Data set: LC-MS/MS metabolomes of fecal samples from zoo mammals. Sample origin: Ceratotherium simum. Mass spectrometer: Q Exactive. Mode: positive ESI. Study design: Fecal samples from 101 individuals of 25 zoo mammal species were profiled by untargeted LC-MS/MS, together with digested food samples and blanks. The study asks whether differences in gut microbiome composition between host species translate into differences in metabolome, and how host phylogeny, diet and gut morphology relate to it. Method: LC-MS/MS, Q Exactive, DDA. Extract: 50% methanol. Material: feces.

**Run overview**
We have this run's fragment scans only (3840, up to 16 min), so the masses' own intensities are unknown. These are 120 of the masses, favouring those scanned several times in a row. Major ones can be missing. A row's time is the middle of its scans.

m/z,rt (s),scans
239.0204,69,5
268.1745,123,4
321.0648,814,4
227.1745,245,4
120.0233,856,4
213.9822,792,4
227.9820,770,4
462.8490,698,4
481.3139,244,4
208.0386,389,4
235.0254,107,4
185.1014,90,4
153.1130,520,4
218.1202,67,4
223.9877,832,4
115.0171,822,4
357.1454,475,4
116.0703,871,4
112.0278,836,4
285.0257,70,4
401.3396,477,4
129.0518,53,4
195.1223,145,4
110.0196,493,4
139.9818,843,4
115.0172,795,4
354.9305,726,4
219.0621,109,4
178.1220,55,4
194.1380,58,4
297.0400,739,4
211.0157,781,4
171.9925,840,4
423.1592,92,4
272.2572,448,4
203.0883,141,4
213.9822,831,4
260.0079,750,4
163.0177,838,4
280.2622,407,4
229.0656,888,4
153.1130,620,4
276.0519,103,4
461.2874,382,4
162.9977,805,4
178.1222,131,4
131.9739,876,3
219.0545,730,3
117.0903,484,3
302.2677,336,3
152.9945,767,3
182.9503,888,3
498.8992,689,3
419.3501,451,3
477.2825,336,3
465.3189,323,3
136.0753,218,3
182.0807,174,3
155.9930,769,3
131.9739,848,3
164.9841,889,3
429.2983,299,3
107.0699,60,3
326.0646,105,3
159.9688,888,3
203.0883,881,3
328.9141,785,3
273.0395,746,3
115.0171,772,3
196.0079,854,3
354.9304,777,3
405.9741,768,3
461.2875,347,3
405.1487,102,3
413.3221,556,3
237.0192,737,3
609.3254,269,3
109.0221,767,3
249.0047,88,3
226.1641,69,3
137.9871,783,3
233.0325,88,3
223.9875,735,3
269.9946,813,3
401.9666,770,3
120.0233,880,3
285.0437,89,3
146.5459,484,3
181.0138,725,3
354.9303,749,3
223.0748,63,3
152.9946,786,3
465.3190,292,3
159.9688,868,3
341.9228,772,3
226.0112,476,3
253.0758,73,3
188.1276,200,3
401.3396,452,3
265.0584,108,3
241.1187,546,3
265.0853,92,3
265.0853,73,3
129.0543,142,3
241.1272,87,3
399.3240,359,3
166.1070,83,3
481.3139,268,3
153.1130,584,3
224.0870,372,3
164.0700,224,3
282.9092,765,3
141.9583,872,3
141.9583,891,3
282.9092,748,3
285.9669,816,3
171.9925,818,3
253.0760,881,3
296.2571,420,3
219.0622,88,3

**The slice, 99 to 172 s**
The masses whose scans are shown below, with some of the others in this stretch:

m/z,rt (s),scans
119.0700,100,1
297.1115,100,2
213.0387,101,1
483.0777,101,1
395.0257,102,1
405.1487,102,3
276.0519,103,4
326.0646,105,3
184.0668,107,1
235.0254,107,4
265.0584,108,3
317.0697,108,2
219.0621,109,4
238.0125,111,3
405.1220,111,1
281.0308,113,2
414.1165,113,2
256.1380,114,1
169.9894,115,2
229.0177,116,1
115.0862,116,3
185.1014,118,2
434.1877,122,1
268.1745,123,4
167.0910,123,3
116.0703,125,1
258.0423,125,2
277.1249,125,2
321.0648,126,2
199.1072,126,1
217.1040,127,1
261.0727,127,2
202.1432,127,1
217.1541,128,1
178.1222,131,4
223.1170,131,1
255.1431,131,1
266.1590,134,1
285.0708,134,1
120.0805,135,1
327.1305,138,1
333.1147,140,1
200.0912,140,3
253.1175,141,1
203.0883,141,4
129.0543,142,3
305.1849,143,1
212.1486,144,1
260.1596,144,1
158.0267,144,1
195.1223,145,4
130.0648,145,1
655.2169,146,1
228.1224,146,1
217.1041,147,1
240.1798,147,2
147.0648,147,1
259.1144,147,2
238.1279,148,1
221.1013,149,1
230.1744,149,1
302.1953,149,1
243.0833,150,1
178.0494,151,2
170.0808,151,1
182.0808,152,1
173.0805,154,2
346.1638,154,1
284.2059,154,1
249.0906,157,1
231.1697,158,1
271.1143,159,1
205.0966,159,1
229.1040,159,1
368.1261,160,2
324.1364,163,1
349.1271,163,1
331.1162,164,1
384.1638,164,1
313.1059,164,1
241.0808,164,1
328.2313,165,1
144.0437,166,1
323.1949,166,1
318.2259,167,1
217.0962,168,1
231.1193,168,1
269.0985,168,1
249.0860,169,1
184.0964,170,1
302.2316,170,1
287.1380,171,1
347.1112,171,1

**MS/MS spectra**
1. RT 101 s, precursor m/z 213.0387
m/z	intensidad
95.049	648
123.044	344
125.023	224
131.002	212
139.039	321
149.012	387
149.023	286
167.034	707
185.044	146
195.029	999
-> Ion C9H9O6+, likely [M+H]+ of C9H8O6; structure open.
Annotated peaks: m/z 95.049 C6H7O+; m/z 123.044 C7H7O2+ (C2H2O4 lost); m/z 125.023 C6H5O3+ (C3H4O3 lost); m/z 139.039 C7H7O3+ (C2H2O3 lost); m/z 149.023 C8H5O3+ (CH2O2 + H2O lost); m/z 167.034 C8H7O4+ (CH2O2 lost); m/z 185.044 C8H9O5+ (CO lost); m/z 195.029 C9H7O5+ (H2O lost)
Structure candidates for C9H8O6 [M+H]+, most likely first: O=C1CC2CC(=O)OC(=O)C2CC(=O)O1 0.08; 3-(2,5-dioxooxolan-3-yl)-3-methyloxolane-2,5-dione, CC1(C2CC(=O)OC2=O)CC(=O)OC1=O 0.07; 3-[(2,5-dioxooxolan-3-yl)methyl]oxolane-2,5-dione, O=C1CC(CC2CC(=O)OC2=O)C(=O)O1 0.06; none of these 0.79

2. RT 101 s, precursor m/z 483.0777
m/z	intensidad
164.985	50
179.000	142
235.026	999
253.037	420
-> Candidate ion formulas, none certain: C16H20N4NaO10S+, score 0.33. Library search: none.

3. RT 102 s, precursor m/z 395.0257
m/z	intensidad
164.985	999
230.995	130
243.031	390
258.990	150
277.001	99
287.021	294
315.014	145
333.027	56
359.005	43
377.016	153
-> Losses from the precursor: H2O to 377.016. Candidate ion formulas, none certain: C15H12N2O9P+, score 0.23; C16H12ClN2O8+, score 0.08. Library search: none.

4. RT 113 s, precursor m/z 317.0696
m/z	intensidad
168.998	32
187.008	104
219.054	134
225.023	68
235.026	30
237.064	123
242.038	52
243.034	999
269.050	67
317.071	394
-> Candidate ion formulas, none certain: C14H13N4O3S+, score 0.11. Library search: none.

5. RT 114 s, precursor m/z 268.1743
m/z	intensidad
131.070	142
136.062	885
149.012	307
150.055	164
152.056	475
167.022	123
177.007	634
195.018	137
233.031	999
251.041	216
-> Best ion formula, uncertain: C11H26NO6+. This spectrum alone may not be enough to confirm it. Some main peaks are unassigned, so the spectrum may be mixed.

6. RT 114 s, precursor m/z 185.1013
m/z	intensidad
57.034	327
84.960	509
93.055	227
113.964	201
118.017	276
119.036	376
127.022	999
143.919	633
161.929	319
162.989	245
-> Composition C6H17O6+; not identified further. Another ion of the same compound would help confirm this. Some main peaks are unassigned, so the spectrum may be mixed.

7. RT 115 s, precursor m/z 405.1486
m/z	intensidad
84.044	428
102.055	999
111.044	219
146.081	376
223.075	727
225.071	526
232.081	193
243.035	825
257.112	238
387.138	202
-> Composition C16H25N2O10+; not identified further.
Annotated peaks: m/z 84.044 C4H6NO+; m/z 102.055 C4H8NO2+; m/z 111.044 C6H7O2+; m/z 146.081 C6H12NO3+; m/z 223.075 C15H11O2+; m/z 232.081 C9H14NO6+; m/z 243.035 C6H11O10+; m/z 257.112 C11H17N2O5+

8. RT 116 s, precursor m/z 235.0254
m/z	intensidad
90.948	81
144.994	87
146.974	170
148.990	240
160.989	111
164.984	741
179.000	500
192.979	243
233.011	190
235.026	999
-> Likely iron adduct ion: FeC7H15O5+.

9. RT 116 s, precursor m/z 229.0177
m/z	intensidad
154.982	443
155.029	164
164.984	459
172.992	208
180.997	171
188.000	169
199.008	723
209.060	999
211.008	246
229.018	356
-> Losses from the precursor: H2O to 211.008, CH2O to 199.008. No formula scored well. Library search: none.

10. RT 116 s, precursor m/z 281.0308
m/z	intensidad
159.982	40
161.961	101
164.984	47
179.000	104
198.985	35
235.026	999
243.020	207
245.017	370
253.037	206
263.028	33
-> Losses from the precursor: CO to 253.037, CH2O2 to 235.026. No formula scored well. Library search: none.

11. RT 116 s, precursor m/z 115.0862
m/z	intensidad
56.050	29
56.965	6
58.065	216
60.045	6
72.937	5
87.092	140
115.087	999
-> Tentatively 1,3-Dimethyl-2-imidazolidinone, CN1CCN(C)C1=O (C5H10N2O, [M+H]+).
Annotated peaks: m/z 56.050 C3H6N+ (C2H5NO lost); m/z 58.065 C3H8N+ (C2H3NO lost); m/z 87.092 C4H11N2+ (CO lost); m/z 115.087 precursor
Structure candidates for C5H10N2O [M+H]+, most likely first: 1,3-Dimethyl-2-imidazolidinone, CN1CCN(C)C1=O 0.68; 1-methylpiperazin-2-one, CN1CCNCC1=O 0.07; none of these 0.25

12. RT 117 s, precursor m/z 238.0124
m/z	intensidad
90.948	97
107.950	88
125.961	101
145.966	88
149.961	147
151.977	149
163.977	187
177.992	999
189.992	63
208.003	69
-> Reads as inorganic or metal-containing ion.

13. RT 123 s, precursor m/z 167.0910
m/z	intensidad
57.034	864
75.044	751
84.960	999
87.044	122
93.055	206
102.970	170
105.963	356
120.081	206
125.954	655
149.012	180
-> Low-mass fragments fit 93.055 C3H9O3+, 75.044 C3H7O2+. No formula scored well. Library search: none.

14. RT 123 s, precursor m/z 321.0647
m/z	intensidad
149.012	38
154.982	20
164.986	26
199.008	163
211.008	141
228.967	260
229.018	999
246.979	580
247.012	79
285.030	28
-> Likely iron adduct ion: FeC15H18N2ONa+. This scan alone may not settle the call.

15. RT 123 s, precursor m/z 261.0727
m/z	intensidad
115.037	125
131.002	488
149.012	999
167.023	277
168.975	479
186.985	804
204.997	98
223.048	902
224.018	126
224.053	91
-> Best ion formula, uncertain: C12H14NaO5+. Another ion of the same compound would help confirm this. Some main peaks are unassigned, so the spectrum may be mixed.

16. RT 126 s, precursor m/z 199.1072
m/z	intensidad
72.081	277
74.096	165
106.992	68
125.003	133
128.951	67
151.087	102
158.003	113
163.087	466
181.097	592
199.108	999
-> Ion C9H15N2O3+, likely [M+H]+ of C9H14N2O3; structure open.
Annotated peaks: m/z 72.081 C4H10N+; m/z 74.096 C4H12N+; m/z 151.087 C8H11N2O+ (CH4O2 lost); m/z 163.087 C9H11N2O+ (2 H2O lost); m/z 181.097 C9H13N2O2+ (H2O lost); m/z 199.108 precursor
Structure candidates for C9H14N2O3 [M+H]+, most likely first: 2-Methyl-3-(2',3',4'-trihydroxybutyl)pyrazine, Cc1nccnc1CC(O)C(O)CO 0.29; OCCc1cnc(CCO)c(CO)n1 (in silico) 0.04; none of these 0.67

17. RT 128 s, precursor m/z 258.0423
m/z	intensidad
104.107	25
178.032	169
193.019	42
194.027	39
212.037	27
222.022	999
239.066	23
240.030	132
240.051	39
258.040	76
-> Ion C10H12NO5S+, likely [M+H]+ of C10H11NO5S; structure open.
Annotated peaks: m/z 178.032 C9H8NOS+ (CH4O4 lost); m/z 222.022 C10H8NO3S+ (2 H2O lost); m/z 258.040 precursor

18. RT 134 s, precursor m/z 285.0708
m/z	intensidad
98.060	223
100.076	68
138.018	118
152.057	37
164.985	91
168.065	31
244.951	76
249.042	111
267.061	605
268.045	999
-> Ion C11H13N2O7+, likely [M+H]+ of C11H12N2O7; structure open.
Annotated peaks: m/z 98.060 C5H8NO+; m/z 100.076 C5H10NO+; m/z 138.018 C6H4NO3+; m/z 267.061 C11H11N2O6+ (H2O lost); m/z 268.045 C11H10NO7+ (NH3 lost)

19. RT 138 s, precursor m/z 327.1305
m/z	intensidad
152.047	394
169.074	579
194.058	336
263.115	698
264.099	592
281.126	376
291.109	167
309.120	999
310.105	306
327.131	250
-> Best ion formula, uncertain: C16H20N2NaO4+.
Annotated peaks: m/z 152.047 C9H7NNa+; m/z 169.074 C9H10N2Na+; m/z 194.058 C11H9NNaO+; m/z 263.115 C15H16N2NaO+ (CH2O2 + H2O lost); m/z 264.099 C15H15NNaO2+ (CH5NO2 lost); m/z 281.126 C15H18N2NaO2+ (CH2O2 lost); m/z 309.120 C16H18N2NaO3+ (H2O lost); m/z 310.105 C16H17NNaO4+ (NH3 lost); m/z 327.131 precursor

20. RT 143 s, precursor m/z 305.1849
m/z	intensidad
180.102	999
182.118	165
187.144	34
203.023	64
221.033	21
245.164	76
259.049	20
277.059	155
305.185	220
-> Best ion formula, uncertain: C17H25N2O3+.
Annotated peaks: m/z 180.102 C10H14NO2+; m/z 182.118 C10H16NO2+; m/z 245.164 C15H21N2O+ (C2H4O2 lost); m/z 305.185 precursor

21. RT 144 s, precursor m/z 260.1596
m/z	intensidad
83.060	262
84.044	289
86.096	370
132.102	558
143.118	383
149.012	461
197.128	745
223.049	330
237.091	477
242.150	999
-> Ion C11H22N3O4+, likely [M+H]+ of C11H21N3O4; structure open. Likely class: Carboxylic acids and derivatives.
Annotated peaks: m/z 83.060 C4H7N2+; m/z 84.044 C4H6NO+; m/z 86.096 C5H12N+; m/z 132.102 C6H14NO2+; m/z 143.118 C7H15N2O+; m/z 197.128 C10H17N2O2+ (CH5NO2 lost); m/z 242.150 C11H20N3O3+ (H2O lost)

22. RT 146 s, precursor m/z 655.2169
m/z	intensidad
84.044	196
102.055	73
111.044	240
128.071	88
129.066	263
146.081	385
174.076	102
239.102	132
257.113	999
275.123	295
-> Candidate ion formulas, none certain: C25H39N2O18+, score 0.89. Under C25H39N2O18+: fragment formulas: 275.123 C11H19N2O6+, 257.113 C11H17N2O5+, 239.102 C11H15N2O4+, 174.076 C7H12NO4+, 146.081 C6H12NO3+, 129.066 C5H9N2O2+, 128.071 C6H10NO2+, 111.044 C6H7O2+, 102.055 C4H8NO2+, 84.044 C4H6NO+. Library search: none.

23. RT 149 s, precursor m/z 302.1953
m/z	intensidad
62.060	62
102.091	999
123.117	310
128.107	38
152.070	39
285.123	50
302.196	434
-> Tentatively CC1(C)CC(OC(=O)CCC(=O)O)CC(C)(C)N1CCO (C15H27NO5, [M+H]+).
Annotated peaks: m/z 62.060 C2H8NO+; m/z 102.091 C5H12NO+; m/z 123.117 C9H15+; m/z 302.196 precursor
Structure candidates for C15H27NO5 [M+H]+, most likely first: CC1(C)CC(OC(=O)CCC(=O)O)CC(C)(C)N1CCO 0.64; CC1(C)CC(O)CC(C)(C)N1CCOC(=O)CCC(=O)O 0.05; CCON1C(C)(C)CC(OC(=O)CCC(=O)O)CC1(C)C 0.04; CC(O)N1C(C)(C)CC(OC(=O)CCC(=O)O)CC1(C)C 0.03; none of these 0.24

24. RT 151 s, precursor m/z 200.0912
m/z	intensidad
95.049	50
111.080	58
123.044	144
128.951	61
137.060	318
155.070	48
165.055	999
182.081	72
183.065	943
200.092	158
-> Composition C9H14NO4+; not identified further.
Annotated peaks: m/z 95.049 C6H7O+; m/z 111.080 C7H11O+ (C2H3NO3 lost); m/z 123.044 C7H7O2+ (C2H7NO2 lost); m/z 137.060 C8H9O2+ (CH5NO2 lost); m/z 155.070 C8H11O3+ (CH3NO lost); m/z 165.055 C9H9O3+ (H2O + NH3 lost); m/z 182.081 C9H12NO3+ (H2O lost); m/z 183.065 C9H11O4+ (NH3 lost); m/z 200.092 precursor

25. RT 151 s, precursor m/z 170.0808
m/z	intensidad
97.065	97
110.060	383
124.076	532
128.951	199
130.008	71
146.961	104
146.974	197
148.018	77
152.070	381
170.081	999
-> Composition C8H12NO3+; not identified further.
Annotated peaks: m/z 97.065 C6H9O+ (C2H3NO2 lost); m/z 110.060 C6H8NO+ (C2H4O2 lost); m/z 124.076 C7H10NO+ (CH2O2 lost); m/z 152.070 C8H10NO2+ (H2O lost); m/z 170.081 precursor

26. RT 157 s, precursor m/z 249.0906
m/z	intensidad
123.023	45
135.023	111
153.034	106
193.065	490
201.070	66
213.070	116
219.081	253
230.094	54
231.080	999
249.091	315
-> Level 4: C17H12O2 | [M+H]+.
Annotated peaks: m/z 193.065 C14H9O+ (C3H4O lost); m/z 201.070 C16H9+ (CH4O2 lost); m/z 213.070 C17H9+ (2 H2O lost); m/z 219.081 C16H11O+ (CH2O lost); m/z 231.080 C17H11O+ (H2O lost); m/z 249.091 precursor

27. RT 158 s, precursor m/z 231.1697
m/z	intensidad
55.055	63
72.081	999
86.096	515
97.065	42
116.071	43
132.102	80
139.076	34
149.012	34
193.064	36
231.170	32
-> [M+H]+, C11H22N2O3, CCC(C)C(NC(=O)C(N)C(C)C)C(=O)O, ValylIsoleucine [level 2] Isomers are not excluded. (Organic acids and derivatives / Carboxylic acids and derivatives).
Annotated peaks: m/z 55.055 C4H7+; m/z 72.081 C4H10N+; m/z 86.096 C5H12N+; m/z 116.071 C5H10NO2+; m/z 132.102 C6H14NO2+ (C5H9NO lost); m/z 231.170 precursor

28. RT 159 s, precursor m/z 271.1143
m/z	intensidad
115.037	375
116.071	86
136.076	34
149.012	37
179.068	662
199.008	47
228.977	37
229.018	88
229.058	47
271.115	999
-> Ion C11H20NaO6+, likely [M+Na]+ of C11H20O6; structure open.
Annotated peaks: m/z 115.037 C3H8NaO3+; m/z 179.068 C8H12NaO3+ (C3H8O3 lost); m/z 271.115 precursor

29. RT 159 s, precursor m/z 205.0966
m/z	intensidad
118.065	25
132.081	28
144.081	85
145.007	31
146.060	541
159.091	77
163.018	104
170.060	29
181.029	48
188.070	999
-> [M+H]+, C11H12N2O2, NC(Cc1c[nH]c2ccccc12)C(=O)O, Tryptophan [level 2] Ambiguous: O=C(O)CNCc1c[nH]c2ccccc12 fits too. Compound class: Indoles and derivatives.
Annotated peaks: m/z 118.065 C8H8N+ (C3H5NO2 lost); m/z 132.081 C9H10N+ (C2H3NO2 lost); m/z 144.081 C10H10N+ (CH3NO2 lost); m/z 146.060 C9H8NO+ (C2H5NO lost); m/z 159.091 C10H11N2+ (CH2O2 lost); m/z 170.060 C11H8NO+ (H2O + NH3 lost); m/z 188.070 C11H10NO2+ (NH3 lost)

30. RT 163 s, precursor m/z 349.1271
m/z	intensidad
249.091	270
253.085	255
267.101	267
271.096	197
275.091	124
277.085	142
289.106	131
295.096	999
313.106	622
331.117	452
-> Composition C18H21O7+; not identified further.
Annotated peaks: m/z 249.091 C17H13O2+; m/z 253.085 C16H13O3+; m/z 267.101 C17H15O3+; m/z 271.096 C16H15O4+ (C2H6O3 lost); m/z 275.091 C15H15O5+ (C3H6O2 lost); m/z 277.085 C18H13O3+; m/z 289.106 C16H17O5+ (C2H4O2 lost); m/z 295.096 C18H15O4+ (3 H2O lost); m/z 313.106 C18H17O5+ (2 H2O lost); m/z 331.117 C18H19O6+ (H2O lost)

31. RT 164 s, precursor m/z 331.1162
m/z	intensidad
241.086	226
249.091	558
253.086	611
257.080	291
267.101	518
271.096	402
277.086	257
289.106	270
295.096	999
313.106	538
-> Composition C18H19O6+; not identified further.
Annotated peaks: m/z 241.086 C15H13O3+ (C3H6O3 lost); m/z 249.091 C17H13O2+; m/z 253.086 C16H13O3+ (C2H6O3 lost); m/z 257.080 C15H13O4+ (C3H6O2 lost); m/z 267.101 C17H15O3+ (CH2O2 + H2O lost); m/z 271.096 C16H15O4+ (C2H4O2 lost); m/z 277.086 C18H13O3+ (3 H2O lost); m/z 289.106 C16H17O5+ (C2H2O lost); m/z 295.096 C18H15O4+ (2 H2O lost); m/z 313.106 C18H17O5+ (H2O lost)

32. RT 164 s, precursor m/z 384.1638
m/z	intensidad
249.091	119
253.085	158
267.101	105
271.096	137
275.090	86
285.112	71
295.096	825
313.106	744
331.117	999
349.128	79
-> Ion C18H26NO8+, likely [M+NH4]+ of C18H22O8; structure open.
Annotated peaks: m/z 249.091 C17H13O2+; m/z 253.085 C16H13O3+; m/z 267.101 C17H15O3+; m/z 271.096 C16H15O4+; m/z 275.090 C15H15O5+; m/z 285.112 C17H17O4+; m/z 295.096 C18H15O4+; m/z 313.106 C18H17O5+; m/z 331.117 C18H19O6+ (2 H2O + NH3 lost); m/z 349.128 C18H21O7+ (H2O + NH3 lost)
Structure candidates for C18H22O8 [M+NH4]+, most likely first: 3-[2,3,4-tris(2-carboxyethyl)phenyl]propanoic acid, O=C(O)CCc1ccc(CCC(=O)O)c(CCC(=O)O)c1CCC(=O)O 0.07; OCc1c(-c2c(CO)c(CO)c(CO)c(CO)c2CO)ccc(O)c1O 0.04; none of these 0.89

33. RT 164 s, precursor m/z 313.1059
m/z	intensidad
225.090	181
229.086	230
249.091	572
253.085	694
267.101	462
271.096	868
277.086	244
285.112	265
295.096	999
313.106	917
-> Composition C18H17O5+; not identified further.
Annotated peaks: m/z 225.090 C15H13O2+ (C3H4O3 lost); m/z 229.086 C14H13O3+ (C4H4O2 lost); m/z 249.091 C17H13O2+ (CH2O2 + H2O lost); m/z 253.085 C16H13O3+ (C2H4O2 lost); m/z 267.101 C17H15O3+ (CH2O2 lost); m/z 271.096 C16H15O4+ (C2H2O lost); m/z 277.086 C18H13O3+ (2 H2O lost); m/z 285.112 C17H17O4+ (CO lost); m/z 295.096 C18H15O4+ (H2O lost); m/z 313.106 precursor

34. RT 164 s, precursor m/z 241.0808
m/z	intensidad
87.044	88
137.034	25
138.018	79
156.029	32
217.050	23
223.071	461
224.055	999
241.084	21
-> Ion C10H13N2O5+, likely [M+H]+ of C10H12N2O5; structure open.
Annotated peaks: m/z 87.044 C4H7O2+; m/z 138.018 C6H4NO3+; m/z 223.071 C10H11N2O4+ (H2O lost); m/z 224.055 C10H10NO5+ (NH3 lost); m/z 241.084 precursor

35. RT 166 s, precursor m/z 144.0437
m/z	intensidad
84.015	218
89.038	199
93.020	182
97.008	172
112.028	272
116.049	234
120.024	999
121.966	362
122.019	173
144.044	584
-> Best ion formula, uncertain: C9H6NO+. Another ion of the same compound would help confirm this. Some main peaks are unassigned, so the spectrum may be mixed.

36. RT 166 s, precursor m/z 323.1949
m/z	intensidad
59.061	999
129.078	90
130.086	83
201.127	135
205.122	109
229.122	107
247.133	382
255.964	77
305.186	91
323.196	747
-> Ion C17H27N2O4+, likely [M+H]+ of C17H26N2O4; structure open.
Annotated peaks: m/z 59.061 C2H7N2+; m/z 130.086 C6H12NO2+; m/z 201.127 C14H17O+; m/z 205.122 C13H17O2+; m/z 229.122 C15H17O2+; m/z 247.133 C15H19O3+ (C2H8N2O lost); m/z 305.186 C17H25N2O3+ (H2O lost); m/z 323.196 precursor

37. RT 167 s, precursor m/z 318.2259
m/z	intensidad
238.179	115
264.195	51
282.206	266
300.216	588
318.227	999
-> Ion C16H32NO5+, likely [M+H]+ of C16H31NO5; structure open.
Annotated peaks: m/z 238.179 C14H24NO2+; m/z 264.195 C16H26NO2+ (3 H2O lost); m/z 282.206 C16H28NO3+ (2 H2O lost); m/z 300.216 C16H30NO4+ (H2O lost); m/z 318.227 precursor

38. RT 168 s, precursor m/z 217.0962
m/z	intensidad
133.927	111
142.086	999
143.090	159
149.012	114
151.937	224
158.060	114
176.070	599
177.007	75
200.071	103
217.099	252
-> Composition C12H13N2O2+; not identified further.

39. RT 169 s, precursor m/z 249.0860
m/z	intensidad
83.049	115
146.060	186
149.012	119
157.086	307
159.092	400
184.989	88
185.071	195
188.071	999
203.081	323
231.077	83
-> Tentatively 2-(carboxyamino)-3-(1H-indol-3-yl)propanoic acid, O=C(O)NC(Cc1c[nH]c2ccccc12)C(=O)O (C12H12N2O4, [M+H]+).
Annotated peaks: m/z 83.049 C5H7O+; m/z 146.060 C9H8NO+; m/z 159.092 C10H11N2+ (C2H2O4 lost); m/z 185.071 C11H9N2O+ (CH2O2 + H2O lost); m/z 188.071 C11H10NO2+ (CH3NO2 lost); m/z 203.081 C11H11N2O2+ (CH2O2 lost)
Structure candidates for C12H12N2O4 [M+H]+, most likely first: 2-(carboxyamino)-3-(1H-indol-3-yl)propanoic acid, O=C(O)NC(Cc1c[nH]c2ccccc12)C(=O)O 0.64; none of these 0.36

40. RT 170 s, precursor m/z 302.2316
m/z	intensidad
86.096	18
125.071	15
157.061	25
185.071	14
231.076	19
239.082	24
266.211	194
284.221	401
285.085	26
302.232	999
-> Ion C16H32NO4+, likely [M+H]+ of C16H31NO4; structure open.
Annotated peaks: m/z 86.096 C5H12N+; m/z 266.211 C16H28NO2+ (2 H2O lost); m/z 284.221 C16H30NO3+ (H2O lost); m/z 302.232 precursor

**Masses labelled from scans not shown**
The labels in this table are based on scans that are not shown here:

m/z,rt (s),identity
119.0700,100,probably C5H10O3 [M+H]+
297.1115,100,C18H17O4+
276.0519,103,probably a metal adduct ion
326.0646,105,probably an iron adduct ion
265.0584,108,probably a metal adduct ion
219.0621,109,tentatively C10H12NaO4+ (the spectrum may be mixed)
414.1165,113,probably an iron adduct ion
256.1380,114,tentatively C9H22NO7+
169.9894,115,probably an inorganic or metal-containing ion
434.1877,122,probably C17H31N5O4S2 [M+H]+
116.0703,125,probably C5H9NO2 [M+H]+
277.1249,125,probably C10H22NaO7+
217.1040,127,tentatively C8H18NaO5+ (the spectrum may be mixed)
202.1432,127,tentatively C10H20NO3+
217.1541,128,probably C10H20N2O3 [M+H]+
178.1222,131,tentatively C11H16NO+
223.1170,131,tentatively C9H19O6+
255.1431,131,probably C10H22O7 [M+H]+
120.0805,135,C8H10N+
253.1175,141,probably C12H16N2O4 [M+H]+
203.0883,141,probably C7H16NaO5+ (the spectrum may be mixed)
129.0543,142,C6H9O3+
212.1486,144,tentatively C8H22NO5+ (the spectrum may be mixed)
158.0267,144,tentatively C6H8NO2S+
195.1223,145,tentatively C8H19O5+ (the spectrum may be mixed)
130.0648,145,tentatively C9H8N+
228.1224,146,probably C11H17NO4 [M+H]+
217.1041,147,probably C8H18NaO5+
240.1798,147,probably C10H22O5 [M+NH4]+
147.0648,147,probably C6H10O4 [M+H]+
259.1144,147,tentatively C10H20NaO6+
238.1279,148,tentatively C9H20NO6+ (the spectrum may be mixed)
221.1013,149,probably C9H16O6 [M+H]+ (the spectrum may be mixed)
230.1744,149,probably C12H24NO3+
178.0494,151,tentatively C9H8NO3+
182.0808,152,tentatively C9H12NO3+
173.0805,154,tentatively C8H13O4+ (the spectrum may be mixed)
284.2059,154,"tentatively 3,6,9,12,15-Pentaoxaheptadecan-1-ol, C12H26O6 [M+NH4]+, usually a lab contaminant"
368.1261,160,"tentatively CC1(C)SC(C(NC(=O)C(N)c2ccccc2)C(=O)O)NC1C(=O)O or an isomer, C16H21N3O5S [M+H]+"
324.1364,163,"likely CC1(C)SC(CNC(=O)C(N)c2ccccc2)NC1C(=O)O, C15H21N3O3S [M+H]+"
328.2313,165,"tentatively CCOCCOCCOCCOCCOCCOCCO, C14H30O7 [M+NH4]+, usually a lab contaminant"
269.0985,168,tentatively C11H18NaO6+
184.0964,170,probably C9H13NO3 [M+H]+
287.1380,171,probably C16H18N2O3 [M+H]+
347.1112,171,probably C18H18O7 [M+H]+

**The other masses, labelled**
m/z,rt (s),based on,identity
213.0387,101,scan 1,probably C9H8O6 [M+H]+
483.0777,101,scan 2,unassigned
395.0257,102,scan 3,unassigned
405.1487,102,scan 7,C16H25N2O10+
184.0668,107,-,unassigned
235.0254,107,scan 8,probably an iron adduct ion
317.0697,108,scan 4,unassigned
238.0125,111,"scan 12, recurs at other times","probably an inorganic or metal-containing ion (perhaps background, or a peak's tail)"
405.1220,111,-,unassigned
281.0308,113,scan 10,unassigned
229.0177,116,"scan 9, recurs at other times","unassigned (perhaps background, or a peak's tail)"
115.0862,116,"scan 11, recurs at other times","tentatively 1,3-Dimethyl-2-imidazolidinone, C5H10N2O [M+H]+ (perhaps background, or a peak's tail)"
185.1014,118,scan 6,probably C6H17O6+ (the spectrum may be mixed)
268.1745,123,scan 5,tentatively C11H26NO6+ (the spectrum may be mixed)
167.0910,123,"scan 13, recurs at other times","unassigned (perhaps background, or a peak's tail)"
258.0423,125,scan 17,probably C10H11NO5S [M+H]+
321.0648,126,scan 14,probably an iron adduct ion
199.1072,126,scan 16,probably C9H14N2O3 [M+H]+
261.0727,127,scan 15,tentatively C12H14NaO5+ (the spectrum may be mixed)
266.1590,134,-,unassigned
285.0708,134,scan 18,probably C11H12N2O7 [M+H]+
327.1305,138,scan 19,tentatively C16H20N2NaO4+
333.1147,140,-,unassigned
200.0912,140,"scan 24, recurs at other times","C9H14NO4+ (perhaps background, or a peak's tail)"
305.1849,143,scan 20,tentatively C17H25N2O3+
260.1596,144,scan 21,probably C11H21N3O4 [M+H]+
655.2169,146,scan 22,unassigned
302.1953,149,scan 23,"tentatively CC1(C)CC(OC(=O)CCC(=O)O)CC(C)(C)N1CCO, C15H27NO5 [M+H]+, usually a lab contaminant"
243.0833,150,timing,probably [M+Na]+ of the molecule that gives 221.1013 (C9H16O6)
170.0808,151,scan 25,C8H12NO3+
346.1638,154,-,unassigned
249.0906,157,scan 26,probably C17H12O2 [M+H]+
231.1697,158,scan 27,"putatively ValylIsoleucine or an isomer, C11H22N2O3 [M+H]+"
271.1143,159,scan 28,probably C11H20O6 [M+Na]+
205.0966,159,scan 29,"putatively Tryptophan or an isomer, C11H12N2O2 [M+H]+"
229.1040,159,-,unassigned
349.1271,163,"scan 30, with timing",probably [M+H-H2O]+ of the molecule that gives 384.1638 (C18H22O8)
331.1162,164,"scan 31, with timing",probably [M+H-2H2O]+ of the molecule that gives 384.1638 (C18H22O8)
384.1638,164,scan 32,probably C18H22O8 [M+NH4]+
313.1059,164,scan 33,C18H17O5+
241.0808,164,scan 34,probably C10H12N2O5 [M+H]+
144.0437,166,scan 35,tentatively C9H6NO+ (the spectrum may be mixed)
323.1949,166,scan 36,probably C17H26N2O4 [M+H]+
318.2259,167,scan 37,probably C16H31NO5 [M+H]+
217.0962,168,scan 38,probably C12H13N2O2+
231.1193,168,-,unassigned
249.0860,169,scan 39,"tentatively 2-(carboxyamino)-3-(1H-indol-3-yl)propanoic acid, C12H12N2O4 [M+H]+"
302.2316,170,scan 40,probably C16H31NO4 [M+H]+

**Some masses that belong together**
- At 149 s, 2 masses probably come from one molecule, C9H16O6: 221.1013 [M+H]+ and 243.0833 [M+Na]+.
- At 164 s, 3 masses probably come from one molecule, C18H22O8: 384.1638 [M+NH4]+, 349.1271 [M+H-H2O]+ and 331.1162 [M+H-2H2O]+.